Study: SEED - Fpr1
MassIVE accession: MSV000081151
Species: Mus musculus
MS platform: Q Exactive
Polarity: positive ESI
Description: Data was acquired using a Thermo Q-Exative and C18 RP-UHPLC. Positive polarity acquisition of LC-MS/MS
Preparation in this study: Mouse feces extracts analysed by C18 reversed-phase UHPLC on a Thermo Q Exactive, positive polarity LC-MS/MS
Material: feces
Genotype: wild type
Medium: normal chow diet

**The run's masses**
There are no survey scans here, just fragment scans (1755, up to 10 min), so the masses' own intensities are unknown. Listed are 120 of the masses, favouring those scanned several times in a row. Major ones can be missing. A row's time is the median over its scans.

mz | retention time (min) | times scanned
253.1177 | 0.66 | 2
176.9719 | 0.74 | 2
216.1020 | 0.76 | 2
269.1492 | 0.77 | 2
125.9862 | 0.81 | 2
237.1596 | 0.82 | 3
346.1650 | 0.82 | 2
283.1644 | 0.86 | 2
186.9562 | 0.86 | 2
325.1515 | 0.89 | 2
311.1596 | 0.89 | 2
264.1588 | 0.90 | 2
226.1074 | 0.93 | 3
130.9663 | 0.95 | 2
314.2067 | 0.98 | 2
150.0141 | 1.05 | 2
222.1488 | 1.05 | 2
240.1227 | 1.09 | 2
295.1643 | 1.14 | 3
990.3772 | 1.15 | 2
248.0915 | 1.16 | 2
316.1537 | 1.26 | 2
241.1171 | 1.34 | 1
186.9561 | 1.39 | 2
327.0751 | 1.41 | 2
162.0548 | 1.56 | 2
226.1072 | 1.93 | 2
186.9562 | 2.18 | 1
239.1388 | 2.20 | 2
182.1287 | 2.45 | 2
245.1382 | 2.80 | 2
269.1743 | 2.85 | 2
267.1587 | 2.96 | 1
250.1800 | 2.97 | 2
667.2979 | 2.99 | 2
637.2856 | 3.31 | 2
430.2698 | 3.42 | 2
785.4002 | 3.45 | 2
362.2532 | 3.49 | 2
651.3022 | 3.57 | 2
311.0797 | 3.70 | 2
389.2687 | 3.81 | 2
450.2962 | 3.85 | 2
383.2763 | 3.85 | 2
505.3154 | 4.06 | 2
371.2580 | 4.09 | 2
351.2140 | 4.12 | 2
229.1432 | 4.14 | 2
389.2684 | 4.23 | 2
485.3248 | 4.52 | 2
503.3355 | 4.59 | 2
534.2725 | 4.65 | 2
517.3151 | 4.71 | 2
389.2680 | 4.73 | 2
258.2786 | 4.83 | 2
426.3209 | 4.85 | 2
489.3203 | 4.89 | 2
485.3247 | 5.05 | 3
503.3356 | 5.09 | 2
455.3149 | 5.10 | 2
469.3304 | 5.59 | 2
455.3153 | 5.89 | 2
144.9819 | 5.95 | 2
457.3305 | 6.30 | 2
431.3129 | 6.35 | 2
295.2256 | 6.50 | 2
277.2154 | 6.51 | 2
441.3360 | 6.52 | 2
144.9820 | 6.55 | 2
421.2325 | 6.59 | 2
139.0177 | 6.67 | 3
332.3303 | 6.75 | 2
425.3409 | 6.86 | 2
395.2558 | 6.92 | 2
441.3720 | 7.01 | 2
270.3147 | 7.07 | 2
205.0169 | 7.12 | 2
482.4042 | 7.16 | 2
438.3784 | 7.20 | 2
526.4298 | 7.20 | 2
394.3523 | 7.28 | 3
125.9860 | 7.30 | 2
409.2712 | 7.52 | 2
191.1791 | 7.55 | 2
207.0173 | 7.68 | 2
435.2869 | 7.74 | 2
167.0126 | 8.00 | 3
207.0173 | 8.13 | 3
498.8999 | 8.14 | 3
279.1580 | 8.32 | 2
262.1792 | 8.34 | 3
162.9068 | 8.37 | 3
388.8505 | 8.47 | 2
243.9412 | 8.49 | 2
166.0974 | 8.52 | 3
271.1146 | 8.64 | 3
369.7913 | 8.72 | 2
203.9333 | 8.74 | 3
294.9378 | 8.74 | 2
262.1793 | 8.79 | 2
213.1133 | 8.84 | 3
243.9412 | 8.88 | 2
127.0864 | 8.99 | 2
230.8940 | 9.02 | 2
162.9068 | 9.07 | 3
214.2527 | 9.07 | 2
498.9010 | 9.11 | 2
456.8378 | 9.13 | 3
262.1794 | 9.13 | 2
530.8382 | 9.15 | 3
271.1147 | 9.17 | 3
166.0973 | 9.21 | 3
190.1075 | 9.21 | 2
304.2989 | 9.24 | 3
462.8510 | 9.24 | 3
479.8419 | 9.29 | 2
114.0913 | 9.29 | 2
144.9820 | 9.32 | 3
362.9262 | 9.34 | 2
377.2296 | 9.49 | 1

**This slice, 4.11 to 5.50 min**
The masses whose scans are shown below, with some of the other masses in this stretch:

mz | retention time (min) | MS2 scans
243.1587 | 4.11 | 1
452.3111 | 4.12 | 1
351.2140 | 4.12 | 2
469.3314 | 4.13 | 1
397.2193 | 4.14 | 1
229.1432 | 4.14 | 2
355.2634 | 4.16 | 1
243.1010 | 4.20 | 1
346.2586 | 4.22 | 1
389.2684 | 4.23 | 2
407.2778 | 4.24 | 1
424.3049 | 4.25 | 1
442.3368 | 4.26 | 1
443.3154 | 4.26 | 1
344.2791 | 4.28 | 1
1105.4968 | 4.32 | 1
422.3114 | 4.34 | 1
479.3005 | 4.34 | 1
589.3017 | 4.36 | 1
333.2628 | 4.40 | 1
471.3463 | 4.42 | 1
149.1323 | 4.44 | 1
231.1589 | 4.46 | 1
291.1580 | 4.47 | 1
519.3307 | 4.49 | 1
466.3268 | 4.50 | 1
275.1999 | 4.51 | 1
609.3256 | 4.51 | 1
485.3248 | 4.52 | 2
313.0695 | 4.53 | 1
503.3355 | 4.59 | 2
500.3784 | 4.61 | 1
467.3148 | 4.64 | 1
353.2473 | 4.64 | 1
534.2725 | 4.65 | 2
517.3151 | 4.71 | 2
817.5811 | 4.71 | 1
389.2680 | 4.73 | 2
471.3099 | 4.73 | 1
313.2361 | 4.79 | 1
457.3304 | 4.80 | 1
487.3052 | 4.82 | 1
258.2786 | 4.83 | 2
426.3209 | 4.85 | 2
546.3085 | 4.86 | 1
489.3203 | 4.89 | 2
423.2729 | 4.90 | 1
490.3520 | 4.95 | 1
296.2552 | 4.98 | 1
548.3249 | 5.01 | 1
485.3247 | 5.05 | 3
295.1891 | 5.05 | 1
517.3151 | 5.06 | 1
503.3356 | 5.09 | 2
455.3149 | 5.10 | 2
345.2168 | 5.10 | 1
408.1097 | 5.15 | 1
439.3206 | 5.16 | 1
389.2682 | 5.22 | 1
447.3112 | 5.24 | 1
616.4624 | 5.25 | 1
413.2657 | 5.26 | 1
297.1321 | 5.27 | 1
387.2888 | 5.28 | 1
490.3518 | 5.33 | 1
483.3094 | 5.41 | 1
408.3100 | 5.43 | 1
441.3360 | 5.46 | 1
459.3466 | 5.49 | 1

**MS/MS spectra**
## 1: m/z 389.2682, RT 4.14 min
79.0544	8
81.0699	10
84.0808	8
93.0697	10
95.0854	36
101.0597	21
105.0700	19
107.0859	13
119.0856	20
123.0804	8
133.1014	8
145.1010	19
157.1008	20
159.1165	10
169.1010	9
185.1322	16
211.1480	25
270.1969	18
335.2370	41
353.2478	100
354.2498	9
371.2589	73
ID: Composition C24H37O4+; not identified further.
Annotated peaks:
- 79.0544: C6H7+
- 81.0699: C6H9+
- 93.0697: C7H9+
- 95.0854: C7H11+
- 101.0597: C5H9O2+
- 105.0700: C8H9+
- 107.0859: C8H11+
- 119.0856: C9H11+
- 123.0804: C8H11O+
- 133.1014: C10H13+
- 145.1010: C11H13+
- 157.1008: C12H13+
- 159.1165: C12H15+
- 169.1010: C13H13+
- 185.1322: C14H17+
- 211.1480: C16H19+
- 270.1969: C19H26O+•
- 335.2370: C24H31O+ (3 H2O lost)
- 353.2478: C24H33O2+ (2 H2O lost)
- 371.2589: C24H35O3+ (H2O lost)

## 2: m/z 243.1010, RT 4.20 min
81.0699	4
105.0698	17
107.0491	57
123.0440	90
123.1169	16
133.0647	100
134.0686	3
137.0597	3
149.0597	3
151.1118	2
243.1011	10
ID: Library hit: Equol; C15H14O3; [M+H]+; Oc1ccc(C2COc3cc(O)ccc3C2)cc1. Isomers are not excluded.
Annotated peaks:
- 81.0699: C6H9+
- 105.0698: C8H9+
- 107.0491: C7H7O+ hydroxybenzyl
- 123.0440: C7H7O2+
- 133.0647: C9H9O+
- 137.0597: C8H9O2+
- 149.0597: C9H9O2+ from *C1COc2cc(O)ccc2C1
- 243.1011: C15H15O3+ (precursor)

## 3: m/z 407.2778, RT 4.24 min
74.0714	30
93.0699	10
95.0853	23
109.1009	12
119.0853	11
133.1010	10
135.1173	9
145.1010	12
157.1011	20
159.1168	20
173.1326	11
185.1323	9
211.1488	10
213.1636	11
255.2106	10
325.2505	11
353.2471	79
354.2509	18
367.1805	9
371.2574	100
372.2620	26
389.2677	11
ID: C24H39O5+; most likely C24H38O5 as [M+H]+. No structure assigned.
Annotated peaks:
- 93.0699: C7H9+
- 95.0853: C7H11+
- 109.1009: C8H13+
- 119.0853: C9H11+
- 133.1010: C10H13+
- 135.1173: C10H15+
- 145.1010: C11H13+
- 157.1011: C12H13+
- 159.1168: C12H15+
- 173.1326: C13H17+
- 185.1323: C14H17+
- 211.1488: C16H19+
- 213.1636: C16H21+
- 255.2106: C19H27+
- 353.2471: C24H33O2+ (3 H2O lost)
- 371.2574: C24H35O3+ (2 H2O lost)
- 389.2677: C24H37O4+ (H2O lost)

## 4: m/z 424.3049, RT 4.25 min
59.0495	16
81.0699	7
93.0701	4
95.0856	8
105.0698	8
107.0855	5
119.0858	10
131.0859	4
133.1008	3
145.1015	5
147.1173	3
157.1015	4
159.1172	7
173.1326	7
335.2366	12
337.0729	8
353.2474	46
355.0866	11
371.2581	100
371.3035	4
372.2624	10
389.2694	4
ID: Comes out with scan 3, and the two masses fit one molecule, C24H38O5, as [M+H]+ there and [M+NH4]+ here. The ion is then C24H42NO5+.
Annotated peaks:
- 59.0495: C3H7O+
- 81.0699: C6H9+
- 95.0856: C7H11+
- 105.0698: C8H9+
- 107.0855: C8H11+
- 119.0858: C9H11+
- 145.1015: C11H13+
- 159.1172: C12H15+
- 173.1326: C13H17+
- 335.2366: C24H31O+
- 353.2474: C24H33O2+
- 371.2581: C24H35O3+ (2 H2O + NH3 lost)
- 389.2694: C24H37O4+ (H2O + NH3 lost)

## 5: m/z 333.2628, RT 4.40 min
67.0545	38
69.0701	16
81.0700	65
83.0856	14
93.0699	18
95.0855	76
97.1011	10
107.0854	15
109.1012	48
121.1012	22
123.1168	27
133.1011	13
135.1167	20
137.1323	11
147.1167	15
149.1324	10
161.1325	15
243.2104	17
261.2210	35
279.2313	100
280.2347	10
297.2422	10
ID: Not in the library, but it fragments like 13,14-dihydro Prostaglandin F1-alpha (CCCCCC(O)CCC1C(O)CC(O)C1CCCCCCC(=O)O) offset by -26.0157 = -C2H2. Likely C18H36O5, observed as [M+H]+. Suggests C2H2 fewer. The link is tentative.
Annotated peaks:
- 67.0545: C5H7+
- 69.0701: C5H9+
- 81.0700: C6H9+
- 83.0856: C6H11+
- 93.0699: C7H9+
- 95.0855: C7H11+
- 97.1011: C7H13+
- 107.0854: C8H11+
- 109.1012: C8H13+
- 121.1012: C9H13+
- 123.1168: C9H15+
- 133.1011: C10H13+
- 135.1167: C10H15+
- 137.1323: C10H17+
- 147.1167: C11H15+
- 149.1324: C11H17+
- 161.1325: C12H17+
- 243.2104: C18H27+
- 261.2210: C18H29O+
- 279.2313: C18H31O2+ (3 H2O lost)
- 297.2422: C18H33O3+ (2 H2O lost)

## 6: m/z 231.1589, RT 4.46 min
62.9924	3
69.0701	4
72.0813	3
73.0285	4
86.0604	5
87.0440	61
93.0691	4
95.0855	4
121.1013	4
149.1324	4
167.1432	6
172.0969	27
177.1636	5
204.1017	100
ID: C12H23O4+; most likely C12H22O4 as [M+H]+. No structure assigned. Some main peaks are unassigned, so the spectrum may be mixed.

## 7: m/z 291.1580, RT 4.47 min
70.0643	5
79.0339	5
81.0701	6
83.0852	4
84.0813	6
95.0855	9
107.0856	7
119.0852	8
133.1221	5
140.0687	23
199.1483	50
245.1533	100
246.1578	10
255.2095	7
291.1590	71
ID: Composition C17H23O4+; not identified further.
Annotated peaks:
- 81.0701: C6H9+
- 83.0852: C6H11+
- 95.0855: C7H11+
- 107.0856: C8H11+
- 119.0852: C9H11+
- 133.1221: C7H17O2+
- 199.1483: C15H19+ (C2H4O4 lost)
- 245.1533: C16H21O2+ (CH2O2 lost)
- 291.1590: C17H23O4+ (precursor)

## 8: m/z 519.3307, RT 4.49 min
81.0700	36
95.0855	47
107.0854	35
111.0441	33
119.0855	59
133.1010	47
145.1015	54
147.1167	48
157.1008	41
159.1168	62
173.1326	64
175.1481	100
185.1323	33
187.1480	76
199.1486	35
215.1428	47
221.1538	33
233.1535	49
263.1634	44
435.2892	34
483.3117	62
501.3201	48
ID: Best ion formula, uncertain: C30H47O7+.
Annotated peaks:
- 81.0700: C6H9+
- 95.0855: C7H11+
- 107.0854: C8H11+
- 111.0441: C6H7O2+
- 119.0855: C9H11+
- 133.1010: C10H13+
- 145.1015: C11H13+
- 147.1167: C11H15+
- 157.1008: C12H13+
- 159.1168: C12H15+
- 173.1326: C13H17+
- 175.1481: C13H19+
- 185.1323: C14H17+
- 187.1480: C14H19+
- 199.1486: C15H19+
- 215.1428: C15H19O+
- 221.1538: C14H21O2+
- 233.1535: C15H21O2+
- 263.1634: C16H23O3+
- 435.2892: C29H39O3+
- 483.3117: C30H43O5+ (2 H2O lost)
- 501.3201: C30H45O6+ (H2O lost)

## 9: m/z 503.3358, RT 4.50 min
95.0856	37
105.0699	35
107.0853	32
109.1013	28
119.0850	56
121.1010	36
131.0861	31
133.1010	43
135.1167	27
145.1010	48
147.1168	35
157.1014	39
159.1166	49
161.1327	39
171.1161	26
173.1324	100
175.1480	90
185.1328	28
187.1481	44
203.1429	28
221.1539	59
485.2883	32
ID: C30H46O6, [M+H]+: ilexgeninA or an isomer (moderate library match). CC1CCC2(C(=O)O)CCC3(C)C(=CCC4C5(C)CCC(O)C(C)(C(=O)O)C5CCC43C)C2C1(C)O.
Annotated peaks:
- 95.0856: C7H11+
- 105.0699: C8H9+
- 107.0853: C8H11+
- 109.1013: C8H13+
- 119.0850: C9H11+
- 121.1010: C9H13+
- 131.0861: C10H11+
- 133.1010: C10H13+
- 135.1167: C10H15+
- 145.1010: C11H13+
- 147.1168: C11H15+
- 157.1014: C12H13+
- 159.1166: C12H15+
- 161.1327: C12H17+
- 171.1161: C13H15+
- 173.1324: C13H17+
- 175.1480: C13H19+
- 185.1328: C14H17+
- 187.1481: C14H19+
- 221.1539: C14H21O2+

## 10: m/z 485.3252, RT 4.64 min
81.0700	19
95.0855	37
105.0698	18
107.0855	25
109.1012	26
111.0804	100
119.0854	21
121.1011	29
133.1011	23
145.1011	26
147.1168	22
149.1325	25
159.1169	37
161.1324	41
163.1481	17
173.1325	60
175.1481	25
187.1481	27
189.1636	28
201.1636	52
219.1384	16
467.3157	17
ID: Elutes with scan 9, and the two masses fit one molecule, C30H46O6, as [M+H]+ there and [M+H-H2O]+ here. That would make the ion C30H45O5+.
Annotated peaks:
- 81.0700: C6H9+
- 95.0855: C7H11+
- 105.0698: C8H9+
- 107.0855: C8H11+
- 109.1012: C8H13+
- 111.0804: C7H11O+
- 119.0854: C9H11+
- 121.1011: C9H13+
- 133.1011: C10H13+
- 145.1011: C11H13+
- 147.1168: C11H15+
- 149.1325: C11H17+
- 159.1169: C12H15+
- 161.1324: C12H17+
- 163.1481: C12H19+
- 173.1325: C13H17+
- 175.1481: C13H19+
- 187.1481: C14H19+
- 189.1636: C14H21+
- 201.1636: C15H21+
- 219.1384: C14H19O2+
- 467.3157: C30H43O4+ (H2O lost)

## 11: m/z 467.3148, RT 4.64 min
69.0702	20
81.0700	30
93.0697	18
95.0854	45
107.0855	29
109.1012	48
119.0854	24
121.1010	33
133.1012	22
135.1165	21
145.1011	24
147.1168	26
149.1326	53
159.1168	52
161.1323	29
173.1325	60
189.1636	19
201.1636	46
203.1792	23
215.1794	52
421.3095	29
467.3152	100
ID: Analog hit: enoxolone | CC1(C(=O)O)CCC2(C)CCC3(C)C(=CC(=O)C4C5(C)CCC(O)C(C)(C)C5CCC43C)C2C1 | [M+H-H2O]+ | delta +13.9793 | +O -H2. That gives C30H43O4+. The scaffold is a hypothesis.
Annotated peaks:
- 69.0702: C5H9+
- 81.0700: C6H9+
- 93.0697: C7H9+
- 95.0854: C7H11+
- 107.0855: C8H11+
- 109.1012: C8H13+
- 119.0854: C9H11+
- 121.1010: C9H13+
- 133.1012: C10H13+
- 135.1165: C10H15+
- 145.1011: C11H13+
- 147.1168: C11H15+
- 149.1326: C11H17+
- 159.1168: C12H15+
- 161.1323: C12H17+
- 173.1325: C13H17+
- 189.1636: C14H21+
- 201.1636: C15H21+
- 421.3095: C29H41O2+ (CH2O2 lost)
- 467.3152: C30H43O4+ (precursor)

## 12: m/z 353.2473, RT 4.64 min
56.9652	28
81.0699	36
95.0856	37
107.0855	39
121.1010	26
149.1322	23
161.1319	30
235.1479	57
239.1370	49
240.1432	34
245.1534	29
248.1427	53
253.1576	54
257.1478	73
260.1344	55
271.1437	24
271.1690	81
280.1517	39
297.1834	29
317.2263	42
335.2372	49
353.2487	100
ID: Best ion formula, uncertain: C24H33O2+.
Annotated peaks:
- 81.0699: C6H9+
- 95.0856: C7H11+
- 107.0855: C8H11+
- 121.1010: C9H13+
- 149.1322: C11H17+
- 161.1319: C12H17+
- 235.1479: C18H19+
- 245.1534: C16H21O2+
- 253.1576: C18H21O+
- 271.1690: C18H23O2+ (C6H10 lost)
- 297.1834: C20H25O2+ (C4H8 lost)
- 317.2263: C24H29+ (2 H2O lost)
- 335.2372: C24H31O+ (H2O lost)
- 353.2487: C24H33O2+ (precursor)

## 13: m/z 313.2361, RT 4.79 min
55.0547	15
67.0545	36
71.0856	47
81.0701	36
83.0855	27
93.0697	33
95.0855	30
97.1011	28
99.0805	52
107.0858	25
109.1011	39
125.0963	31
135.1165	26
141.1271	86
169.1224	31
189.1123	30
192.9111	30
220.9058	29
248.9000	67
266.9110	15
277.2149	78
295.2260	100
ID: Composition C18H33O4+; not identified further.
Candidates for C18H32O4 [M+H]+, with the chance of each:
- CCCCCC(=O)CCCC(=O)CCCCCCCC(=O)O (in silico) 0.08
- something else 0.92
Annotated peaks:
- 55.0547: C4H7+
- 67.0545: C5H7+
- 71.0856: C5H11+
- 81.0701: C6H9+
- 83.0855: C6H11+
- 93.0697: C7H9+
- 95.0855: C7H11+
- 97.1011: C7H13+
- 99.0805: C6H11O+
- 107.0858: C8H11+
- 109.1011: C8H13+
- 125.0963: C8H13O+
- 135.1165: C10H15+
- 141.1271: C9H17O+
- 169.1224: C10H17O2+
- 189.1123: C9H17O4+
- 277.2149: C18H29O2+ (2 H2O lost)
- 295.2260: C18H31O3+ (H2O lost)

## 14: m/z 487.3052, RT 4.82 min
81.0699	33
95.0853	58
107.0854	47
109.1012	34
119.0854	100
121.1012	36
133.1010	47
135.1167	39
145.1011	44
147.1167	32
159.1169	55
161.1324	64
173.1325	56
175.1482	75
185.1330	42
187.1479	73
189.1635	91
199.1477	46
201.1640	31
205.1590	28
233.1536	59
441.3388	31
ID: Composition C29H43O6+; not identified further. This scan alone may not settle the call.
Annotated peaks:
- 81.0699: C6H9+
- 95.0853: C7H11+
- 107.0854: C8H11+
- 109.1012: C8H13+
- 119.0854: C9H11+
- 121.1012: C9H13+
- 133.1010: C10H13+
- 135.1167: C10H15+
- 145.1011: C11H13+
- 147.1167: C11H15+
- 159.1169: C12H15+
- 161.1324: C12H17+
- 173.1325: C13H17+
- 175.1482: C13H19+
- 185.1330: C14H17+
- 187.1479: C14H19+
- 189.1635: C14H21+
- 199.1477: C15H19+
- 201.1640: C15H21+
- 205.1590: C14H21O+
- 233.1536: C15H21O2+

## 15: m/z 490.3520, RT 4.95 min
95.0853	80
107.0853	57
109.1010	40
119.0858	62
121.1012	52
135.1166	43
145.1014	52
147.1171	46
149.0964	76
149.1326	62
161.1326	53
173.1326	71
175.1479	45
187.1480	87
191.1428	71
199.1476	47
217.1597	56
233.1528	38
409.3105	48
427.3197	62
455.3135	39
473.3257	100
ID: C29H48NO5+; most likely C29H44O5 as [M+NH4]+. No structure assigned.
Annotated peaks:
- 95.0853: C7H11+
- 107.0853: C8H11+
- 109.1010: C8H13+
- 119.0858: C9H11+
- 121.1012: C9H13+
- 135.1166: C10H15+
- 145.1014: C11H13+
- 147.1171: C11H15+
- 149.0964: C10H13O+
- 149.1326: C11H17+
- 161.1326: C12H17+
- 173.1326: C13H17+
- 175.1479: C13H19+
- 187.1480: C14H19+
- 191.1428: C13H19O+
- 199.1476: C15H19+
- 217.1597: C15H21O+
- 233.1528: C15H21O2+
- 409.3105: C28H41O2+
- 427.3197: C28H43O3+ (CH5NO2 lost)
- 455.3135: C29H43O4+ (H2O + NH3 lost)
- 473.3257: C29H45O5+ (NH3 lost)

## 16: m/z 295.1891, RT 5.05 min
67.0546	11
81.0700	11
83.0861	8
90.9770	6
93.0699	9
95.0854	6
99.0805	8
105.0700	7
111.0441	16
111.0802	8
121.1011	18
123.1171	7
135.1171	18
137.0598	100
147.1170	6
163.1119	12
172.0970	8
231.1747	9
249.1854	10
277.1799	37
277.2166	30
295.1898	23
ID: Composition C17H27O4+; not identified further.
Annotated peaks:
- 67.0546: C5H7+
- 81.0700: C6H9+
- 83.0861: C6H11+
- 93.0699: C7H9+
- 95.0854: C7H11+
- 99.0805: C6H11O+
- 105.0700: C8H9+
- 111.0441: C6H7O2+
- 111.0802: C7H11O+
- 121.1011: C9H13+
- 123.1171: C9H15+
- 135.1171: C10H15+
- 137.0598: C8H9O2+
- 147.1170: C11H15+
- 163.1119: C11H15O+
- 231.1747: C16H23O+ (CH2O2 + H2O lost)
- 249.1854: C16H25O2+ (CH2O2 lost)
- 277.1799: C17H25O3+ (H2O lost)
- 295.1898: C17H27O4+ (precursor)

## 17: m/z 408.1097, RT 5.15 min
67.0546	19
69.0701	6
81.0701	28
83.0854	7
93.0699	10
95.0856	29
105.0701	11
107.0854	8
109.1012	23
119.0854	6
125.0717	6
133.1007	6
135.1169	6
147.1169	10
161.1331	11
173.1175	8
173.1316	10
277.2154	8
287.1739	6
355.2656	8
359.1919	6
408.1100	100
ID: C18H19N5NaO3S+; most likely C18H19N5O3S as [M+Na]+. No structure assigned. Another ion of the same compound would help confirm this.
Annotated peaks:
- 67.0546: C5H7+
- 69.0701: C5H9+
- 81.0701: C6H9+
- 83.0854: C6H11+
- 93.0699: C7H9+
- 95.0856: C7H11+
- 105.0701: C8H9+
- 107.0854: C8H11+
- 109.1012: C8H13+
- 119.0854: C9H11+
- 125.0717: C6H9N2O+
- 133.1007: C10H13+
- 135.1169: C10H15+
- 147.1169: C11H15+
- 161.1331: C12H17+
- 173.1316: C13H17+
- 408.1100: C18H19N5NaO3S+ (precursor)

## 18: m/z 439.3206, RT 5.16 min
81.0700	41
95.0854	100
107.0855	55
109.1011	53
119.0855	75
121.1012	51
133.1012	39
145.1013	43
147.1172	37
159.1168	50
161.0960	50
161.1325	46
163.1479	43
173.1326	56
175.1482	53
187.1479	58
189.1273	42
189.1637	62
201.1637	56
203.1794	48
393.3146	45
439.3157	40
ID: Level 3: related to the [M+H]+ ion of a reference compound, CC(=CCCC(C)C1CCC2(C)C3=CCC4C(C)(C)C(=O)CCC4(C)C3CCC12C)C(=O)O, with -CH4 (-16.0313 Da). That gives C29H42O3 ([M+H]+). Treat the relationship as a lead only.
Annotated peaks:
- 81.0700: C6H9+
- 95.0854: C7H11+
- 107.0855: C8H11+
- 109.1011: C8H13+
- 119.0855: C9H11+
- 121.1012: C9H13+
- 133.1012: C10H13+
- 145.1013: C11H13+
- 147.1172: C11H15+
- 159.1168: C12H15+
- 161.0960: C11H13O+
- 161.1325: C12H17+
- 163.1479: C12H19+
- 173.1326: C13H17+
- 175.1482: C13H19+
- 187.1479: C14H19+
- 189.1273: C13H17O+
- 189.1637: C14H21+
- 201.1637: C15H21+
- 203.1794: C15H23+
- 439.3157: C29H43O3+ (precursor)

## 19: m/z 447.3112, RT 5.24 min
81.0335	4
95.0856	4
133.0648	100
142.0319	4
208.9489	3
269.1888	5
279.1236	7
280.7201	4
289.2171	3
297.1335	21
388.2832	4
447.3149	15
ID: C27H43O5+; most likely C27H42O5 as [M+H]+. No structure assigned.
Candidates for C27H42O5 [M+H]+, with the chance of each:
- O=C(O)CCCCCCCCCCCCCCCCC(=O)OCC=Cc1ccc(O)cc1 (in silico) 0.15
- something else 0.85
Annotated peaks:
- 81.0335: C5H5O+
- 133.0648: C9H9O+
- 269.1888: C19H25O+
- 279.1236: C15H19O5+
- 447.3149: C27H43O5+ (precursor)

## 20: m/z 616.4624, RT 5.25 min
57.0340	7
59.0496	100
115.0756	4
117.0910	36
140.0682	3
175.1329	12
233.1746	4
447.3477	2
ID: Likely PPG (10), CC(O)COC(C)COC(C)COC(C)COC(C)COC(C)COC(C)COC(C)COC(C)COC(C)CO (C30H62O11, [M+NH4]+). Likely class: Organooxygen compounds.
Candidates for C30H62O11 [M+NH4]+, with the chance of each:
- PPG (10), CC(O)COC(C)COC(C)COC(C)COC(C)COC(C)COC(C)COC(C)COC(C)COC(C)CO 0.81
- CC(O)COC(C)COC(C)COC(C)COC(C)COCC(C)OCC(C)OCC(C)OCC(C)OCC(C)O 0.06
- something else 0.13
Annotated peaks:
- 57.0340: C3H5O+
- 59.0496: C3H7O+
- 115.0756: C6H11O2+
- 117.0910: C6H13O2+
- 175.1329: C9H19O3+

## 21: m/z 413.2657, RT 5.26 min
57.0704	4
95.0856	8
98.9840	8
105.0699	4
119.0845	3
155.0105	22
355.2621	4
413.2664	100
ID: C19H42O7P+; most likely C19H41O7P as [M+H]+. No structure assigned.
Candidates for C19H41O7P [M+H]+, with the chance of each:
- CCCCCCCCCCCCCCCC(O)OCC(O)COP(=O)(O)O 0.17
- (3-hexadecylperoxy-2-hydroxypropyl) dihydrogen phosphate, CCCCCCCCCCCCCCCCOOCC(O)COP(=O)(O)O 0.12
- CCCCCCCCCCCCCCC(O)COCC(O)COP(=O)(O)O (in silico) 0.04
- something else 0.67
Annotated peaks:
- 57.0704: C4H9+
- 95.0856: C7H11+
- 98.9840: H4O4P+
- 105.0699: C8H9+
- 119.0845: C9H11+
- 155.0105: C3H8O5P+
- 355.2621: C17H40O5P+ (C2H2O2 lost)
- 413.2664: C19H42O7P+ (precursor)

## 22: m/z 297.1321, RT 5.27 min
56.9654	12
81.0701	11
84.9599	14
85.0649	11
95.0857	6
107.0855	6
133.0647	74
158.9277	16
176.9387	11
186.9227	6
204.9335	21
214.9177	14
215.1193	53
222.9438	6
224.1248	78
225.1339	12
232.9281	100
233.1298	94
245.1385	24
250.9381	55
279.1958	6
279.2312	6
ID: Best ion formula, uncertain: C15H21O6+. This spectrum alone may not be enough to confirm it. Some main peaks are unassigned, so the spectrum may be mixed.

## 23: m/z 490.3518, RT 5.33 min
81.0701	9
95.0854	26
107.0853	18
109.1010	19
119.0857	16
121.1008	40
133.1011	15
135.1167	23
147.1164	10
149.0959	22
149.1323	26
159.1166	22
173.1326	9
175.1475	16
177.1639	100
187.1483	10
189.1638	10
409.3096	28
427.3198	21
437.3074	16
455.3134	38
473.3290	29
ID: Composition C29H48NO5+; not identified further.
Annotated peaks:
- 81.0701: C6H9+
- 95.0854: C7H11+
- 107.0853: C8H11+
- 109.1010: C8H13+
- 119.0857: C9H11+
- 121.1008: C9H13+
- 133.1011: C10H13+
- 135.1167: C10H15+
- 147.1164: C11H15+
- 149.0959: C10H13O+
- 149.1323: C11H17+
- 159.1166: C12H15+
- 173.1326: C13H17+
- 175.1475: C13H19+
- 177.1639: C13H21+
- 187.1483: C14H19+
- 189.1638: C14H21+
- 409.3096: C28H41O2+
- 427.3198: C28H43O3+ (CH5NO2 lost)
- 455.3134: C29H43O4+ (H2O + NH3 lost)

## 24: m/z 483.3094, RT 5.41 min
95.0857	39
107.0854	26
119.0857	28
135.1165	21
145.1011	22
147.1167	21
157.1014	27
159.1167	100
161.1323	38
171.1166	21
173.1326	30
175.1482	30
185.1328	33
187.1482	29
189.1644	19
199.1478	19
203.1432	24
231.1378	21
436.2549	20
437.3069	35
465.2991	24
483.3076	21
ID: Composition C30H43O5+; not identified further.
Annotated peaks:
- 95.0857: C7H11+
- 107.0854: C8H11+
- 119.0857: C9H11+
- 135.1165: C10H15+
- 145.1011: C11H13+
- 147.1167: C11H15+
- 157.1014: C12H13+
- 159.1167: C12H15+
- 161.1323: C12H17+
- 171.1166: C13H15+
- 173.1326: C13H17+
- 175.1482: C13H19+
- 185.1328: C14H17+
- 187.1482: C14H19+
- 189.1644: C14H21+
- 199.1478: C15H19+
- 203.1432: C14H19O+
- 231.1378: C15H19O2+
- 437.3069: C29H41O3+ (CH2O2 lost)
- 465.2991: C30H41O4+ (H2O lost)
- 483.3076: C30H43O5+ (precursor)

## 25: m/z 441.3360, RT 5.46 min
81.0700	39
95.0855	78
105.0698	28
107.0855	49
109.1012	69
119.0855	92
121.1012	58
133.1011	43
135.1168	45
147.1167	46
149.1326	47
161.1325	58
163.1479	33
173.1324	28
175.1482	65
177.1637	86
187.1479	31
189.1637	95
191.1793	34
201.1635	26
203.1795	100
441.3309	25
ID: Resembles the [M+H-H2O]+ spectrum of Ursolic acid (CC1CCC2(C(=O)O)CCC3(C)C(=CCC4C5(C)CCC(O)C(C)(C)C5CCC43C)C2C1C, m/z 439.3571); the precursor differs by +O -CH2. That gives C29H45O3+. The link is tentative.
Annotated peaks:
- 81.0700: C6H9+
- 95.0855: C7H11+
- 105.0698: C8H9+
- 107.0855: C8H11+
- 109.1012: C8H13+
- 119.0855: C9H11+
- 121.1012: C9H13+
- 133.1011: C10H13+
- 135.1168: C10H15+
- 147.1167: C11H15+
- 149.1326: C11H17+
- 161.1325: C12H17+
- 163.1479: C12H19+
- 173.1324: C13H17+
- 175.1482: C13H19+
- 177.1637: C13H21+
- 187.1479: C14H19+
- 189.1637: C14H21+
- 191.1793: C14H23+
- 201.1635: C15H21+
- 203.1795: C15H23+
- 441.3309: C29H45O3+ (precursor)

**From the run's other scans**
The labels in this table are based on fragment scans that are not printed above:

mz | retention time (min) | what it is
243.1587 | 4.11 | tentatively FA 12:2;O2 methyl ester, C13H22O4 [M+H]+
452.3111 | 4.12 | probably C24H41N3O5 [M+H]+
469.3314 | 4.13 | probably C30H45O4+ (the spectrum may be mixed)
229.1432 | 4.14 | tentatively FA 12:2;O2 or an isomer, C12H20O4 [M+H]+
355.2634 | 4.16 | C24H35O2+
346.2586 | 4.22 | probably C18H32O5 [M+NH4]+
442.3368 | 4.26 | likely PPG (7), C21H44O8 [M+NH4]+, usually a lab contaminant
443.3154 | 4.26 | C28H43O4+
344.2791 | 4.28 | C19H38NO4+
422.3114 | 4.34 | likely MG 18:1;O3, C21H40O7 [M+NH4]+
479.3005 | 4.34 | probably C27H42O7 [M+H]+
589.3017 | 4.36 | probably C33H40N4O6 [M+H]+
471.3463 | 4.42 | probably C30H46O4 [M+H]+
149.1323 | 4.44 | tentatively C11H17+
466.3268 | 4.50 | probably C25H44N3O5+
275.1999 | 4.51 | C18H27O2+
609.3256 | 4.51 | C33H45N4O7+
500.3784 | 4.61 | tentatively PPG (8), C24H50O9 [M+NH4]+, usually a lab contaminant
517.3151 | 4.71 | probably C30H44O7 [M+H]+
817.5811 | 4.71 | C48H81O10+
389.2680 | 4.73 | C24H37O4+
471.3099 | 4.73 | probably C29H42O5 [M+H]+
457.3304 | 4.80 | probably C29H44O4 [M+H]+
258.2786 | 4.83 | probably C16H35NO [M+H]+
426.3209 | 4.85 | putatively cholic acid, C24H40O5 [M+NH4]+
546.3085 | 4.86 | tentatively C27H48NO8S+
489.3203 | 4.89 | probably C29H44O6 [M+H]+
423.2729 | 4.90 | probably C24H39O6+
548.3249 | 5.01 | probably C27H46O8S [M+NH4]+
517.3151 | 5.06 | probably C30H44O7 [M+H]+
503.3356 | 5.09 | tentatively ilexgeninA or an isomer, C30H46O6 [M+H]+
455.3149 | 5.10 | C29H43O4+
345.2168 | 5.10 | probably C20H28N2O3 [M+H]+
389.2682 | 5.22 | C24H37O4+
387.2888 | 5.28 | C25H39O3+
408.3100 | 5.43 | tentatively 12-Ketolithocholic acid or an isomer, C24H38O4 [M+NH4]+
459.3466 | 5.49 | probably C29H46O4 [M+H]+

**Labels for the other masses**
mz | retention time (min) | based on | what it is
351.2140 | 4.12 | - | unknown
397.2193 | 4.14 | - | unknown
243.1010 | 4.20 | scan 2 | putatively Equol, C15H14O3 [M+H]+
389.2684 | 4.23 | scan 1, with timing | probably [M+H-H2O]+ of the molecule that gives 407.2778 (C24H38O5)
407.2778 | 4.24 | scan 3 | probably C24H38O5 [M+H]+
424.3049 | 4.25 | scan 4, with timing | probably [M+NH4]+ of the molecule that gives 407.2778 (C24H38O5)
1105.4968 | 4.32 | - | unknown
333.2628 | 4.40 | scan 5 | probably C18H36O5 [M+H]+
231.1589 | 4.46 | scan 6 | probably C12H22O4 [M+H]+ (the spectrum may be mixed)
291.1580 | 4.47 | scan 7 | C17H23O4+
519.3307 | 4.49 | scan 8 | tentatively C30H47O7+
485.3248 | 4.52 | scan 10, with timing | probably [M+H-H2O]+ of the molecule that gives 503.3355 (tentatively ilexgeninA or an isomer)
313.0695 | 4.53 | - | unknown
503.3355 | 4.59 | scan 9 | tentatively ilexgeninA or an isomer, C30H46O6 [M+H]+
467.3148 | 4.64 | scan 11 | C30H43O4+
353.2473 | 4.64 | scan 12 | tentatively C24H33O2+
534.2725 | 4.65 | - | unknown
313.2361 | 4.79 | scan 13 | C18H33O4+
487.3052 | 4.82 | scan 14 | probably C29H43O6+
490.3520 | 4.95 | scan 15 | probably C29H44O5 [M+NH4]+
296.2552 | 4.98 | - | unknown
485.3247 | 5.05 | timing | probably [M+H-H2O]+ of the molecule that gives 503.3356 (tentatively ilexgeninA or an isomer)
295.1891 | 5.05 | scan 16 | C17H27O4+
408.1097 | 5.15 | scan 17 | probably C18H19N5O3S [M+Na]+
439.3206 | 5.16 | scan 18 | probably C29H42O3 [M+H]+
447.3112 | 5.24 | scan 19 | probably C27H42O5 [M+H]+
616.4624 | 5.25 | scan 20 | likely PPG (10), C30H62O11 [M+NH4]+, usually a lab contaminant
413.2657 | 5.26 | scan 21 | probably C19H41O7P [M+H]+
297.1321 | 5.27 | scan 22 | tentatively C15H21O6+ (the spectrum may be mixed)
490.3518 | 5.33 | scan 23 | C29H48NO5+
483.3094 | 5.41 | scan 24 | C30H43O5+
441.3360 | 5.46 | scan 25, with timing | probably [M+H-H2O]+ of the molecule that gives 459.3466 (C29H46O4)

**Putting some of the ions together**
- At 4.24 min, 3 masses probably come from one molecule, C24H38O5: 407.2778 [M+H]+, 424.3049 [M+NH4]+ and 389.2684 [M+H-H2O]+.
- At 4.59 min, 2 masses probably come from one molecule, tentatively ilexgeninA or an isomer (C30H46O6): 503.3355 [M+H]+ and 485.3248 [M+H-H2O]+.
- At 5.09 min, 2 masses probably come from one molecule, tentatively ilexgeninA or an isomer (C30H46O6): 503.3356 [M+H]+ and 485.3247 [M+H-H2O]+.
- At 5.49 min, 2 masses probably come from one molecule, C29H46O4: 459.3466 [M+H]+ and 441.3360 [M+H-H2O]+.